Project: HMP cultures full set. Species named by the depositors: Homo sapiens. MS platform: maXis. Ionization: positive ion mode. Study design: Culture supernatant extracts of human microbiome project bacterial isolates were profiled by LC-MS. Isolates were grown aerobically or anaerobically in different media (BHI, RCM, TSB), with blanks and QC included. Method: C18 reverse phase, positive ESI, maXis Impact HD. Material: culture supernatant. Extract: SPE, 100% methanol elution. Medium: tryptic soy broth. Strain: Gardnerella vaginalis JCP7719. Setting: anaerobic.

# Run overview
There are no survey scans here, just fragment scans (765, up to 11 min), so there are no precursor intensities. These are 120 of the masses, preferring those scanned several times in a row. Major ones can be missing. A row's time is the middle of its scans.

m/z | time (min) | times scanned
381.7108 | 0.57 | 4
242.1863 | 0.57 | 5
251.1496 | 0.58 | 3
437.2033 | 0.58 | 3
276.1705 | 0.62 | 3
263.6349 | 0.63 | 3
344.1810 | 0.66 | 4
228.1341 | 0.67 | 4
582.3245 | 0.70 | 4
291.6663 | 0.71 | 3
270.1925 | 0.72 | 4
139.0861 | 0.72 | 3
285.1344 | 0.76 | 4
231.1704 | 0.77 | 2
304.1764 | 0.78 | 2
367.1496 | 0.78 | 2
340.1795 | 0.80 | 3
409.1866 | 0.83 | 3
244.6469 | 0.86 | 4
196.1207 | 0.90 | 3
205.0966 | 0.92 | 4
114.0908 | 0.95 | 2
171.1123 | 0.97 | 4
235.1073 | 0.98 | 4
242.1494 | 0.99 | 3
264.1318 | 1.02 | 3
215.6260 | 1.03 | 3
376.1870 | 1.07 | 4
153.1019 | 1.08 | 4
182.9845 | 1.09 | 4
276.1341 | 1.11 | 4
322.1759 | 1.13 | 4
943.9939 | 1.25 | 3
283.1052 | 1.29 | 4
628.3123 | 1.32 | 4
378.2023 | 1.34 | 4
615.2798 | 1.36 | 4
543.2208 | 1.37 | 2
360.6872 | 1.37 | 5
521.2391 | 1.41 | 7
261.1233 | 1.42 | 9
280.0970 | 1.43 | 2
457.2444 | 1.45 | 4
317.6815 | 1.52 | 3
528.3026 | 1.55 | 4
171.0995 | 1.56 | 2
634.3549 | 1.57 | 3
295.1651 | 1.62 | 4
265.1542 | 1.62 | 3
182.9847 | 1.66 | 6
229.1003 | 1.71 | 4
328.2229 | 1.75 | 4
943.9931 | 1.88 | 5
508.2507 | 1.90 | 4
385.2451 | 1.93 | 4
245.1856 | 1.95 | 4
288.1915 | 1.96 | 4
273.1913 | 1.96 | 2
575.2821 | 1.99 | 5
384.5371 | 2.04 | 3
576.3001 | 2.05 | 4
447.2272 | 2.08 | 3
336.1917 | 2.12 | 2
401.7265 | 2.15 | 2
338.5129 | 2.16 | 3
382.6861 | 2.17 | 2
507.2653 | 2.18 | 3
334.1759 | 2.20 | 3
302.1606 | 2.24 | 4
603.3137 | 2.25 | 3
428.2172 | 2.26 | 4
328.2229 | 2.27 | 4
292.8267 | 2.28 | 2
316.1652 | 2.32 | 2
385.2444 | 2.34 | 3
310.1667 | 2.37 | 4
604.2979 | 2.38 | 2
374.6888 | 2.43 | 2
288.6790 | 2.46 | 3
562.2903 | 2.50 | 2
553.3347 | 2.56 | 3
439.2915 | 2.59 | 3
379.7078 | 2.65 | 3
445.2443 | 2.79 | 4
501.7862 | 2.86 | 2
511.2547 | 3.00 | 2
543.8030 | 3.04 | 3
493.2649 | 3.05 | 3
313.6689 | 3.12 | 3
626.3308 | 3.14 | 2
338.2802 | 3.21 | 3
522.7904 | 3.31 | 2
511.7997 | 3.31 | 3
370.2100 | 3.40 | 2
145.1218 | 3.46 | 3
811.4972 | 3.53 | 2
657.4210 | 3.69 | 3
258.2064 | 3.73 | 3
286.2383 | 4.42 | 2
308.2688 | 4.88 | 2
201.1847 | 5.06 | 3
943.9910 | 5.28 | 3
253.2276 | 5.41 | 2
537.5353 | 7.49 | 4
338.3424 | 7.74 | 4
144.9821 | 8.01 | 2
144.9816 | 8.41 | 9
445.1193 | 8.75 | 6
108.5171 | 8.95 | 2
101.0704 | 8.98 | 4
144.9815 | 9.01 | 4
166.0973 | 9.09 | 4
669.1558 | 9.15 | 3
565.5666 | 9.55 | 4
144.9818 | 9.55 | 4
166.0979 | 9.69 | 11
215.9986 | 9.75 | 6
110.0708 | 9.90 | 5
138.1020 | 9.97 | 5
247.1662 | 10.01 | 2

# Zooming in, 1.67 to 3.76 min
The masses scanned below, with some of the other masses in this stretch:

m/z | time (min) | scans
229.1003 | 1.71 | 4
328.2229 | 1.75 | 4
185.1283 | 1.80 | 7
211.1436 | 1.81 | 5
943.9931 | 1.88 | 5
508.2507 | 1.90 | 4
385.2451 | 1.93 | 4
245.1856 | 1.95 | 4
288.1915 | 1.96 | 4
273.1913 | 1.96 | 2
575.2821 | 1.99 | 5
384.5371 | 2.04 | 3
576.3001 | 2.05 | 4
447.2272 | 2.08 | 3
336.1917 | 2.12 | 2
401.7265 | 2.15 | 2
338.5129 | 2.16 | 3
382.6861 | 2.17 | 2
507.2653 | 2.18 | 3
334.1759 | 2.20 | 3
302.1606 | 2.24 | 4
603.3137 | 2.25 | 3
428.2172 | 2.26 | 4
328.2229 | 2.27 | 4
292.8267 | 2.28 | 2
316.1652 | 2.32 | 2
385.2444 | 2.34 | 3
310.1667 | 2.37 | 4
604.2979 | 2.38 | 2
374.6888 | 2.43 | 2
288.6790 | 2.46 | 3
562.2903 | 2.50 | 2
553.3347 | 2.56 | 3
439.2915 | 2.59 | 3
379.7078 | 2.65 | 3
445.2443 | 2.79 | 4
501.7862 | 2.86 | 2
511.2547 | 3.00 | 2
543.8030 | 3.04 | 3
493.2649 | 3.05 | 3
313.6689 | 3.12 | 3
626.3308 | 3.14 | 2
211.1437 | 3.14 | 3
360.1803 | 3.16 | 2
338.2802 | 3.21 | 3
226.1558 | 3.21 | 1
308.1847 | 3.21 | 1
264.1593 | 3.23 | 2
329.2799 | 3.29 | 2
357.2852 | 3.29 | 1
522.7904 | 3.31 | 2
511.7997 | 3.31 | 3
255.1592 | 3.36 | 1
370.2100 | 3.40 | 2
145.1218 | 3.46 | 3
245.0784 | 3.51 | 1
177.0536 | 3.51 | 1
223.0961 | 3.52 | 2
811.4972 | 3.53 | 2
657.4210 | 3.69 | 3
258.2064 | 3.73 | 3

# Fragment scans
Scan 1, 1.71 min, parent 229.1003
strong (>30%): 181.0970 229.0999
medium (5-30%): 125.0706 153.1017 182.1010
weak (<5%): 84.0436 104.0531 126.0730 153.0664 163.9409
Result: [M+H]+ of C10H16N2O2S; a weak lead is cyclo(methionylpropyl), CSCCC1NC(=O)C2CCCN2C1=O or something close to it. Confidence 0.60.
Peak assignments:
125.0706 C6H9N2O+
153.1017 C8H13N2O+ (loss of C2H4OS)
181.0970 C9H13N2O2+ (loss of CH4S)
229.0999 C10H17N2O2S+ precursor

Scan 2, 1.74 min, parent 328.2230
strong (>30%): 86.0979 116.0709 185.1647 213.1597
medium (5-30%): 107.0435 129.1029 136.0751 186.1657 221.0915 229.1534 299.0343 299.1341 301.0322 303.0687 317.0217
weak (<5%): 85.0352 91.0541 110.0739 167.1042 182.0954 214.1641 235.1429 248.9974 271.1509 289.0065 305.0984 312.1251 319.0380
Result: C16H30N3O4+; most likely C16H29N3O4 as [M+H]+. No structure assigned. This scan alone may not settle the call. Confidence 0.78.
Chance of each structure for C16H29N3O4 [M+H]+:
Ile-Val-Pro, CCC(C)C(N)C(=O)NC(C(=O)N1CCCC1C(=O)O)C(C)C 0.16
Leu-Val-Pro, CC(C)CC(N)C(=O)NC(C(=O)N1CCCC1C(=O)O)C(C)C 0.13
Val-Ile-Pro, CCC(C)C(NC(=O)C(N)C(C)C)C(=O)N1CCCC1C(=O)O 0.12
Val-Leu-Pro, CC(C)CC(NC(=O)C(N)C(C)C)C(=O)N1CCCC1C(=O)O 0.10
not listed 0.49
Peak assignments:
91.0541 C7H7+
116.0709 C5H10NO2+
129.1029 C6H13N2O+
136.0751 C8H10NO+
185.1647 C10H21N2O+
213.1597 C11H21N2O2+
229.1534 C11H21N2O3+ (loss of C5H9NO)

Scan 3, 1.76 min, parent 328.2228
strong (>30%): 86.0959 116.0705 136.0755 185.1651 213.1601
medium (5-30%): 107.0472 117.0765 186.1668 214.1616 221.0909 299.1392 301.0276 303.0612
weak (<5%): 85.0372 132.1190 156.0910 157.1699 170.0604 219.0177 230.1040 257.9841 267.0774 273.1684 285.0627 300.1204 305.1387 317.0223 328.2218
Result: C16H30N3O4+; most likely C16H29N3O4 as [M+H]+. No structure assigned. Confidence 0.97. Likely class: Carboxylic acids and derivatives.
Chance of each structure for C16H29N3O4 [M+H]+:
Val-Leu-Pro, CC(C)CC(NC(=O)C(N)C(C)C)C(=O)N1CCCC1C(=O)O 0.17
Val-Ile-Pro, CCC(C)C(NC(=O)C(N)C(C)C)C(=O)N1CCCC1C(=O)O 0.11
Ile-Val-Pro, CCC(C)C(N)C(=O)NC(C(=O)N1CCCC1C(=O)O)C(C)C 0.09
Leu-Val-Pro, CC(C)CC(N)C(=O)NC(C(=O)N1CCCC1C(=O)O)C(C)C 0.07
not listed 0.56
Peak assignments:
86.0959 C5H12N+
116.0705 C5H10NO2+
136.0755 C8H10NO+
185.1651 C10H21N2O+
213.1601 C11H21N2O2+
328.2218 C16H30N3O4+ precursor

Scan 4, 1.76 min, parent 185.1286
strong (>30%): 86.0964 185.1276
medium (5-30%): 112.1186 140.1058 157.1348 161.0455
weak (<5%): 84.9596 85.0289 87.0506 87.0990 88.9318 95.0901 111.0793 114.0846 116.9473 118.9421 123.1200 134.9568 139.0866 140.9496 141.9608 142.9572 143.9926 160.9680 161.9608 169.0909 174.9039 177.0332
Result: C9H17N2O2+; most likely C9H16N2O2 as [M+H]+. No structure assigned. Confidence 0.82. Likely class: Carboxylic acids and derivatives.
Chance of each structure for C9H16N2O2 [M+H]+:
3-methyl-6-(2-methylpropyl)piperazine-2,5-dione, CC(C)CC1NC(=O)C(C)NC1=O 0.14
3-[(2S)-Butan-2-yl]-6-methylpiperazine-2,5-dione, CCC(C)C1NC(=O)C(C)NC1=O 0.06
3-(2-methylpropyl)-1,4-diazepane-2,5-dione, CC(C)CC1NC(=O)CCNC1=O 0.04
not listed 0.76
Peak assignments:
86.0964 C5H12N+ (loss of C4H5NO2)
111.0793 C7H11O+ (loss of C2H6N2O)
139.0866 C7H11N2O+ (loss of C2H6O)
140.1058 C8H14NO+ (loss of CH3NO)
185.1276 C9H17N2O2+ precursor

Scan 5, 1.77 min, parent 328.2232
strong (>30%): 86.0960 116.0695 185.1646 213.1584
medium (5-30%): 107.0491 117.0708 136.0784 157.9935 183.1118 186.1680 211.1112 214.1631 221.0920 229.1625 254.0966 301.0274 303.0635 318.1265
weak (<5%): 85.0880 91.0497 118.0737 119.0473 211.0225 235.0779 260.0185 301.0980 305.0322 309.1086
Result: C16H30N3O4+; most likely C16H29N3O4 as [M+H]+. No structure assigned. Confidence 0.95. Likely class: Carboxylic acids and derivatives.
Chance of each structure for C16H29N3O4 [M+H]+:
Val-Leu-Pro, CC(C)CC(NC(=O)C(N)C(C)C)C(=O)N1CCCC1C(=O)O 0.17
Val-Ile-Pro, CCC(C)C(NC(=O)C(N)C(C)C)C(=O)N1CCCC1C(=O)O 0.11
Ile-Val-Pro, CCC(C)C(N)C(=O)NC(C(=O)N1CCCC1C(=O)O)C(C)C 0.09
Leu-Val-Pro, CC(C)CC(N)C(=O)NC(C(=O)N1CCCC1C(=O)O)C(C)C 0.07
not listed 0.56
Peak assignments:
86.0960 C5H12N+
107.0491 C7H7O+
116.0695 C5H10NO2+
183.1118 C9H15N2O2+
185.1646 C10H21N2O+
213.1584 C11H21N2O2+

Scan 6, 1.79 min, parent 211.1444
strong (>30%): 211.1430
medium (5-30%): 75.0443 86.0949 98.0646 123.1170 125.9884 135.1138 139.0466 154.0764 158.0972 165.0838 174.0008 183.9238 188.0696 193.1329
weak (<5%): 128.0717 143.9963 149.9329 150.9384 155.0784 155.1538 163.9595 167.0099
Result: C11H19N2O2+; most likely C11H18N2O2 as [M+H]+. No structure assigned.

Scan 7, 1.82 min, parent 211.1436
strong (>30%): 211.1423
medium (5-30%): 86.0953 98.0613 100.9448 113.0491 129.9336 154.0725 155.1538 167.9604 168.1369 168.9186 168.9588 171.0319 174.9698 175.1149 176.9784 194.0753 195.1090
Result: C11H19N2O2+; most likely C11H18N2O2 as [M+H]+. No structure assigned.

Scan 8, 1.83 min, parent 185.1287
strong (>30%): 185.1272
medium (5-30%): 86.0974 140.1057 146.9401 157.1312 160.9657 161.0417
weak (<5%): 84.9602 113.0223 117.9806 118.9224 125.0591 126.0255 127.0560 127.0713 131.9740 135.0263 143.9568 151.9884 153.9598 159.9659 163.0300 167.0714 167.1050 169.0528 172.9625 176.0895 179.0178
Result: Best ion formula, uncertain: C9H17N2O2+.

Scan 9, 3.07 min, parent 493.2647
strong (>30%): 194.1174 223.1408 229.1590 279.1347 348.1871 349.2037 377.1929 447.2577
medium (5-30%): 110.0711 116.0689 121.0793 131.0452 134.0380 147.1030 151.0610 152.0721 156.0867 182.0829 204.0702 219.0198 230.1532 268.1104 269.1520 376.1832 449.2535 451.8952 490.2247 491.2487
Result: C24H37N4O7+; most likely C24H36N4O7 as [M+H]+. No structure assigned. This scan alone may not settle the call. Confidence 0.81.
Peak assignments:
110.0711 C5H8N3+
131.0452 C4H7N2O3+
147.1030 C10H13N+•
151.0610 C6H7N4O+
182.0829 C12H10N2+•
194.1174 C11H16NO2+
229.1590 C16H21O+
230.1532 C15H20NO+
268.1104 C20H14N+
269.1520 C18H21O2+
279.1347 C14H19N2O4+
349.2037 C21H25N4O+
376.1832 C19H26N3O5+
377.1929 C21H29O6+
447.2577 C23H35N4O5+ (loss of CH2O2)
449.2535 C23H35N3O6+•

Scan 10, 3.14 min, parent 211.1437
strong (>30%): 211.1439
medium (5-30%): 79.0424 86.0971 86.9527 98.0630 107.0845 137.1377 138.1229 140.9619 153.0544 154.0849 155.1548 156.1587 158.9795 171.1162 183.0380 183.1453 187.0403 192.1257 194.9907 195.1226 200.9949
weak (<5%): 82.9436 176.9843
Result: C11H19N2O2+; most likely C11H18N2O2 as [M+H]+. No structure assigned.

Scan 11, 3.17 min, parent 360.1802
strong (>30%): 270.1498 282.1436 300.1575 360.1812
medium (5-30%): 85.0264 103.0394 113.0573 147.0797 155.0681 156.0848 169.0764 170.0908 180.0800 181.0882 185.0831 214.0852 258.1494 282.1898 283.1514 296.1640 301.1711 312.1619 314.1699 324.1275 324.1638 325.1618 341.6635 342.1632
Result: Best ion formula, uncertain: C20H26NO5+. Confidence 0.83.
Peak assignments:
103.0394 C4H7O3+
147.0797 C10H11O+
180.0800 C13H10N+
181.0882 C13H11N+•
185.0831 C12H11NO+•
214.0852 C13H12NO2+
258.1494 C16H20NO2+
270.1498 C17H20NO2+ (loss of C3H6O3)
282.1436 C15H22O5+•
283.1514 C15H23O5+ (loss of C5H3N)
296.1640 C19H22NO2+ (loss of CH2O2 + H2O)
300.1575 C18H22NO3+ (loss of C2H4O2)
360.1812 C20H26NO5+ precursor

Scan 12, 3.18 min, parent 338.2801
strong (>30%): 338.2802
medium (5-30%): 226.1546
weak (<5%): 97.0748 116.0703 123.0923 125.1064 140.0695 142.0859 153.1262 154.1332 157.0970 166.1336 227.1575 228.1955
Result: Best ion formula, uncertain: C19H36N3O2+. Confidence 0.58.
Peak assignments:
116.0703 C5H10NO2+
125.1064 C7H13N2+
142.0859 C7H12NO2+
153.1262 C10H17O+
154.1332 C8H16N3+
166.1336 C9H16N3+
226.1546 C11H20N3O2+
338.2802 C19H36N3O2+ precursor

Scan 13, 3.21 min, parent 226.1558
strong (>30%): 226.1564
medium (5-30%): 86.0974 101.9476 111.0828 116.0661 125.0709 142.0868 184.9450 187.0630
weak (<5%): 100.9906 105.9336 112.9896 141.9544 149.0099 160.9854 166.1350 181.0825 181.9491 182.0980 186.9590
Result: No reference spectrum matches. No formula scored well. Losses from the precursor: C2H4O2 to 166.1350. Low-mass fragments fit 142.0868 C7H12NO2+, 86.0974 C5H12N+.

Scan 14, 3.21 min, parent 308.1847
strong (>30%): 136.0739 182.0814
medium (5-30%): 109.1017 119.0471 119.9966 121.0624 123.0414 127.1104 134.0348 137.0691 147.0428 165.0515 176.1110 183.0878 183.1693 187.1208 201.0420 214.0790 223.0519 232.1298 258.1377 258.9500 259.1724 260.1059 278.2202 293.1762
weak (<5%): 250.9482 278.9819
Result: The ion is C17H26NO4+. This scan alone may not settle the call.

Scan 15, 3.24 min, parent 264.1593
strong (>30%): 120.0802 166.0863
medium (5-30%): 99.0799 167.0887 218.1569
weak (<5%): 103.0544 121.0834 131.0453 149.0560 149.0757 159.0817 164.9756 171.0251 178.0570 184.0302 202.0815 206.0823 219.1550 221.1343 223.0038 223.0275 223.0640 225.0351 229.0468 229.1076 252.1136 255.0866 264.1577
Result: C15H22NO3+; most likely C15H21NO3 as [M+H]+. No structure assigned. Confidence 0.91. Likely class: Carboxylic acids and derivatives. This scan alone may not settle the call.
Chance of each structure for C15H21NO3 [M+H]+:
Phe-C6:0, CCCCCC(=O)NC(Cc1ccccc1)C(=O)O 0.19
2-(4-methylpentanoylamino)-3-phenylpropanoic acid, CC(C)CCC(=O)NC(Cc1ccccc1)C(=O)O 0.12
not listed 0.69
Peak assignments:
99.0799 C6H11O+
120.0802 C8H10N+
166.0863 C9H12NO2+ (loss of C6H10O)
264.1577 C15H22NO3+ precursor

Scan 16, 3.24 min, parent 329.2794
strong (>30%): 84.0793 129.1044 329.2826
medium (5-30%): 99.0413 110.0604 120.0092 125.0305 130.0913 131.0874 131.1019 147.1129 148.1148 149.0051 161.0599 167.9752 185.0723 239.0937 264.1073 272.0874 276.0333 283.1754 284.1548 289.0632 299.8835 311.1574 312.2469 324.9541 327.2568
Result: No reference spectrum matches. No formula scored well. Low-mass fragments fit 110.0604 C6H8NO+, 84.0793 C5H10N+.

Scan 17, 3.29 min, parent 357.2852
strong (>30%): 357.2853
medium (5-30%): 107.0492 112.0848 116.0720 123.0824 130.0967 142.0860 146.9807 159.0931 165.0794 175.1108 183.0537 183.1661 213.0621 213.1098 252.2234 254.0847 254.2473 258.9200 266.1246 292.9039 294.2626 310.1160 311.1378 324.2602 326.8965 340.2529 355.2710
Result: The ion is C18H37N4O3+. This scan alone may not settle the call.

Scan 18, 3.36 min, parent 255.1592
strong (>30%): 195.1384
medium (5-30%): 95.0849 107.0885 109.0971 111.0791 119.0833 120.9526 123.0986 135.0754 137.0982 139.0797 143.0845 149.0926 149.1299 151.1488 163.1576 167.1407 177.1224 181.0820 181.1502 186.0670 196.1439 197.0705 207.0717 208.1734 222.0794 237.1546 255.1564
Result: C14H23O4+; most likely C14H22O4 as [M+H]+. No structure assigned. Confidence 0.75.
Chance of each structure for C14H22O4 [M+H]+:
CC(=O)OC1CCCC1(C(=O)O)C1(C)CCCC1 0.14
Pestalolide B, C=C1C(=O)OC(C(=O)OC)C1CCCCCCC 0.05
not listed 0.81
Peak assignments:
95.0849 C7H11+
111.0791 C7H11O+
143.0845 C11H11+
151.1488 C11H19+
195.1384 C12H19O2+ (loss of C2H4O2)
255.1564 C14H23O4+ precursor

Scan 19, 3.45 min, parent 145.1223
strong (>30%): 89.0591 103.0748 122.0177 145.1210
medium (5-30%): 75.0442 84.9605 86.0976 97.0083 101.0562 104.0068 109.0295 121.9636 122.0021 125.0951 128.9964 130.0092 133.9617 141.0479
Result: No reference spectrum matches. No formula scored well. Losses from the precursor: C3H6 to 103.0748, C4H8 to 89.0591. Low-mass fragments fit 89.0591 C4H9O2+, 75.0442 C3H7O2+.

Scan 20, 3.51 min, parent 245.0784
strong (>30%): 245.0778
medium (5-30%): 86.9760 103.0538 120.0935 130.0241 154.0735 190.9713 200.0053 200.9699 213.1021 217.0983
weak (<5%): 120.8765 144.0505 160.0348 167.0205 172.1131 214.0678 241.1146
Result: Best ion formula, uncertain: C12H14NaO4+. This scan alone may not settle the call.

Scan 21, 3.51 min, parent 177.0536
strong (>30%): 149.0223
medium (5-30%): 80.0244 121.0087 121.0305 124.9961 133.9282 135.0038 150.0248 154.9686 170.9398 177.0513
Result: The ion is C10H9O3+. This scan alone may not settle the call. Confidence 0.96.
Chance of each structure for C10H10O4 [M+H-H2O]+:
Monoethyl phthalate, CCOC(=O)c1ccccc1C(=O)O 0.32
not listed 0.68
Peak assignments:
149.0223 C8H5O3+ (loss of C2H4)

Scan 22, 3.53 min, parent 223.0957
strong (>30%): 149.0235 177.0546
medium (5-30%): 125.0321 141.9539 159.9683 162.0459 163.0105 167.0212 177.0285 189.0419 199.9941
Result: C12H14O4, seen as [M+H]+; assigned to Diethyl phthalate, CCOC(=O)c1ccccc1C(=O)OCC. Confidence 0.91. Likely class: Benzene and substituted derivatives.
Chance of each structure for C12H14O4 [M+H]+:
Diethyl phthalate, CCOC(=O)c1ccccc1C(=O)OCC 0.91
not listed 0.09
Peak assignments:
149.0235 C8H5O3+ (loss of C4H10O)
177.0546 C10H9O3+ (loss of C2H6O)

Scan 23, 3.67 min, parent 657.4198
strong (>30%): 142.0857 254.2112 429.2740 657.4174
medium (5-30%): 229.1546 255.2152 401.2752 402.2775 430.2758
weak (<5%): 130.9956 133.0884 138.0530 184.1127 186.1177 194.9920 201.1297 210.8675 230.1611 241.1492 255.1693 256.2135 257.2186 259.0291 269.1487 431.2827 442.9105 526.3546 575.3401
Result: Best ion formula, uncertain: C36H57N4O7+. Confidence 0.57.
Peak assignments:
142.0857 C7H12NO2+
229.1546 C11H21N2O3+
254.2112 C15H28NO2+
401.2752 C19H37N4O5+
429.2740 C25H37N2O4+
657.4174 C36H57N4O7+ precursor

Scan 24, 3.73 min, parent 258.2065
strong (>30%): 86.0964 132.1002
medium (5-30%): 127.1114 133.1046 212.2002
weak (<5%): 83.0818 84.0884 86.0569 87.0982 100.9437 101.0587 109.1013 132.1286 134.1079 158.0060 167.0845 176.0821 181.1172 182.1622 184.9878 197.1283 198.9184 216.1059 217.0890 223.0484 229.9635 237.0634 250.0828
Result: The ion is C14H28NO3+. This scan alone may not settle the call. Much of the strong signal is not assigned to this ion.

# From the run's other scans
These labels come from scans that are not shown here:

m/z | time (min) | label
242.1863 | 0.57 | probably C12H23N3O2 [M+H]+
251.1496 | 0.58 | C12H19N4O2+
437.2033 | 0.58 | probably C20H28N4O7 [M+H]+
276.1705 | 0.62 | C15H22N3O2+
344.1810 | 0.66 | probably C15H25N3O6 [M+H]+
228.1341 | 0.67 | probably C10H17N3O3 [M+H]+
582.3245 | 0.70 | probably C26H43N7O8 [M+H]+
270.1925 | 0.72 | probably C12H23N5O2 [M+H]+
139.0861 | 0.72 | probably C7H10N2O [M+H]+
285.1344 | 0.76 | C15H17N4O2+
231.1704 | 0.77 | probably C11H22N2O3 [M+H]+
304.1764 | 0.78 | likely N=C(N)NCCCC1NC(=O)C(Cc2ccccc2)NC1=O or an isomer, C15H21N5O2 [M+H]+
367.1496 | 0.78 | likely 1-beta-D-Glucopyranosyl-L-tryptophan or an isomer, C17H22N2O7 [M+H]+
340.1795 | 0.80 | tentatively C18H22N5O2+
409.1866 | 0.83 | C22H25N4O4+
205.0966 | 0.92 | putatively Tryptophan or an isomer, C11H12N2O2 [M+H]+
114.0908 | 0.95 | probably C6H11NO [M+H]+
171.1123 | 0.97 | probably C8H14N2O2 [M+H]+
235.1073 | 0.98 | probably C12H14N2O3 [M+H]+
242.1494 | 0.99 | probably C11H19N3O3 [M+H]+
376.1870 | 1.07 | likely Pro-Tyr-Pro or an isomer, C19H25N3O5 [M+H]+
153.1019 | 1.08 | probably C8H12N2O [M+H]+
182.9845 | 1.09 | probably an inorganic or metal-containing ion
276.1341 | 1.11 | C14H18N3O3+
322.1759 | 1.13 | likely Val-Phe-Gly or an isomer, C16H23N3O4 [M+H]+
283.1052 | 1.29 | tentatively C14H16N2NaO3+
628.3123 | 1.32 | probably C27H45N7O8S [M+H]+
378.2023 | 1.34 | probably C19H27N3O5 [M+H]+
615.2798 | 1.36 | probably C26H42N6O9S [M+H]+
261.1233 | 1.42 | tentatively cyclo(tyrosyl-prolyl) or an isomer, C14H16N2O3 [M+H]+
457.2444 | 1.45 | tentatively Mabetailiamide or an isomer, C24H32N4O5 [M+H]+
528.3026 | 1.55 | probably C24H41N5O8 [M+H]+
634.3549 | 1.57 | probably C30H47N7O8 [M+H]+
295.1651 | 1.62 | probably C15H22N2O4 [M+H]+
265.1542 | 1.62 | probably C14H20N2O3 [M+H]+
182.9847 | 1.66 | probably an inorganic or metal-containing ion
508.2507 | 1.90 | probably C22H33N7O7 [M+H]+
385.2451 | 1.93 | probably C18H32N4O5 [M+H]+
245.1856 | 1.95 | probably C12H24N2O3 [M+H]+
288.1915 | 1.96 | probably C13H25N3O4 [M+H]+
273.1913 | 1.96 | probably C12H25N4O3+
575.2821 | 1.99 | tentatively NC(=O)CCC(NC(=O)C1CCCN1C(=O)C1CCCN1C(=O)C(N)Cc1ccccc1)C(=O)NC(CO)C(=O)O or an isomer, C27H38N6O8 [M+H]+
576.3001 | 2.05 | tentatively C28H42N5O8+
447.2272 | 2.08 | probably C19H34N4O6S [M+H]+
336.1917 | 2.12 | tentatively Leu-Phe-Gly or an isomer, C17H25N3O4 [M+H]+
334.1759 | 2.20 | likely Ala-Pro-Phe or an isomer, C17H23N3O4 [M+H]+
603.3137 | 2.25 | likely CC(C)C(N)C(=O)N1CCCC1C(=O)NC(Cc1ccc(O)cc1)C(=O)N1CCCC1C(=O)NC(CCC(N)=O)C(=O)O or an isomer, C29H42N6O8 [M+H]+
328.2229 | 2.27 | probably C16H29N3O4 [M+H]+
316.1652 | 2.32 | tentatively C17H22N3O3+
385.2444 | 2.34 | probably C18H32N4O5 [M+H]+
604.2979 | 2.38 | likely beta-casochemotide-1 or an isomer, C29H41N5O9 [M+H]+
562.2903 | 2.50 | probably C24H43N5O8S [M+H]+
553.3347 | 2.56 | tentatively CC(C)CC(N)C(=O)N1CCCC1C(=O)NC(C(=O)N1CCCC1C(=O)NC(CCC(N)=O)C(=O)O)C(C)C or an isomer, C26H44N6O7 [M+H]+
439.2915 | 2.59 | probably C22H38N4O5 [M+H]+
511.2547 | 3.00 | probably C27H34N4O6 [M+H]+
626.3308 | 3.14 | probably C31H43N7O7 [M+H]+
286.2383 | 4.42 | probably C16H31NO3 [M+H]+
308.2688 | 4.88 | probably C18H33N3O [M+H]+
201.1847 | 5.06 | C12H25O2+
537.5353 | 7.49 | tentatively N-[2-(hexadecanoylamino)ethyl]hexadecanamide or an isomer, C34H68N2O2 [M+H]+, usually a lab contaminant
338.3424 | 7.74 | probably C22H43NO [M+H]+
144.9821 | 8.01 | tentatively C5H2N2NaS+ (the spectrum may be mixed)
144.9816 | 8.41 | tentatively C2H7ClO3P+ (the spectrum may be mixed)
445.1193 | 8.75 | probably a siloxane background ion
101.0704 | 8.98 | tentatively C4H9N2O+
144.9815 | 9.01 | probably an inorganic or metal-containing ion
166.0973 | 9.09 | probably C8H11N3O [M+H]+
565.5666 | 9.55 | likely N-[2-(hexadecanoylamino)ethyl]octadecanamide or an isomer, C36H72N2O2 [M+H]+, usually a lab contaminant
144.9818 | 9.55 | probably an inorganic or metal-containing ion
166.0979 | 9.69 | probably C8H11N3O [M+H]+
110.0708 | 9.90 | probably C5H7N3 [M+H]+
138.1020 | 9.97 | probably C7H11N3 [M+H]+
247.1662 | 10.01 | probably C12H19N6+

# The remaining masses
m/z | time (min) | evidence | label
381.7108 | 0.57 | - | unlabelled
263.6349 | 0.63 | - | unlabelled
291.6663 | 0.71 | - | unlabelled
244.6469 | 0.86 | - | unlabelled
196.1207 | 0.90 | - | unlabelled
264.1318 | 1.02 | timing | probably [M+Na]+ of the molecule that gives 242.1494 (C11H19N3O3)
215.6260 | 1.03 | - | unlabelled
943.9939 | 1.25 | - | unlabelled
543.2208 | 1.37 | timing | probably [2M+Na]+ of the molecule that gives 261.1233 (tentatively cyclo(tyrosyl-prolyl) or an isomer)
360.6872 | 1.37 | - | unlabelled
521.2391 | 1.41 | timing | probably [2M+H]+ of the molecule that gives 261.1233 (tentatively cyclo(tyrosyl-prolyl) or an isomer)
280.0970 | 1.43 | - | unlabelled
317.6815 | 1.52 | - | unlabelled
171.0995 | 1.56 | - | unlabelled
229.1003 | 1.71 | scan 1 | tentatively cyclo(methionylpropyl) or an isomer, C10H16N2O2S [M+H]+
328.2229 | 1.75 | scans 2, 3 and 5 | probably C16H29N3O4 [M+H]+
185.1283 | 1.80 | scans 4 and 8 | probably C9H16N2O2 [M+H]+
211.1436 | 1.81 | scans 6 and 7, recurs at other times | probably C11H18N2O2 [M+H]+ (perhaps background, or a peak's tail)
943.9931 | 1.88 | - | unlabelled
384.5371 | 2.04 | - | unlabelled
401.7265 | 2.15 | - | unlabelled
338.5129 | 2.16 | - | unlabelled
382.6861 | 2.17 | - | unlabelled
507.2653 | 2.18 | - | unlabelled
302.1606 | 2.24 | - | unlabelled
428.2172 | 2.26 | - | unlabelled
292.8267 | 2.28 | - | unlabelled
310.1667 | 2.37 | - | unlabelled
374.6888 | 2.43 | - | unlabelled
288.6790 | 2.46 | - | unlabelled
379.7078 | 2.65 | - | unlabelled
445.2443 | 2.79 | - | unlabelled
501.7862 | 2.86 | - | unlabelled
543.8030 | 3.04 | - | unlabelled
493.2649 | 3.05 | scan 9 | probably C24H36N4O7 [M+H]+
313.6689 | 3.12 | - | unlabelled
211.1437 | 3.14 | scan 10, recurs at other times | probably C11H18N2O2 [M+H]+ (perhaps background, or a peak's tail)
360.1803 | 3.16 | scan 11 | tentatively C20H26NO5+
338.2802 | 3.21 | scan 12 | tentatively C19H36N3O2+
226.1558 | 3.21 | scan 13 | unlabelled
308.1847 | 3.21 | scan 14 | probably C17H26NO4+
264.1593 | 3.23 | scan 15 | probably C15H21NO3 [M+H]+
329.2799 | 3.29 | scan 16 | unlabelled
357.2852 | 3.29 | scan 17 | probably C18H37N4O3+
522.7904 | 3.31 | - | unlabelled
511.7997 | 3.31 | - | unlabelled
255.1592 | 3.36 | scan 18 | probably C14H22O4 [M+H]+
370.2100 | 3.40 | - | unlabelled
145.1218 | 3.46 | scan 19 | unlabelled
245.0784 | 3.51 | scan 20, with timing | probably [M+Na]+ of the molecule that gives 223.0961 (Diethyl phthalate), usually a lab contaminant
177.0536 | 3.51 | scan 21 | probably C10H9O3+
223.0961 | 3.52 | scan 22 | Diethyl phthalate, C12H14O4 [M+H]+, usually a lab contaminant
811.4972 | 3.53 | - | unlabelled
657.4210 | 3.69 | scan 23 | tentatively C36H57N4O7+
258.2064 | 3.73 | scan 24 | probably C14H28NO3+ (the spectrum may be mixed)
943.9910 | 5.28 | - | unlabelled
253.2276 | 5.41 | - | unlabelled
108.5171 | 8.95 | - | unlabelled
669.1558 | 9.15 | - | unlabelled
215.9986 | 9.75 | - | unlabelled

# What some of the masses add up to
- At 0.99 min, 2 masses probably come from one molecule, C11H19N3O3: 242.1494 [M+H]+ and 264.1318 [M+Na]+.
- At 1.42 min, 3 masses probably come from one molecule, tentatively cyclo(tyrosyl-prolyl) or an isomer (C14H16N2O3): 261.1233 [M+H]+, 521.2391 [2M+H]+ and 543.2208 [2M+Na]+.
- At 3.52 min, 2 masses probably come from one molecule, Diethyl phthalate (C12H14O4), usually a lab contaminant: 223.0961 [M+H]+ and 245.0784 [M+Na]+.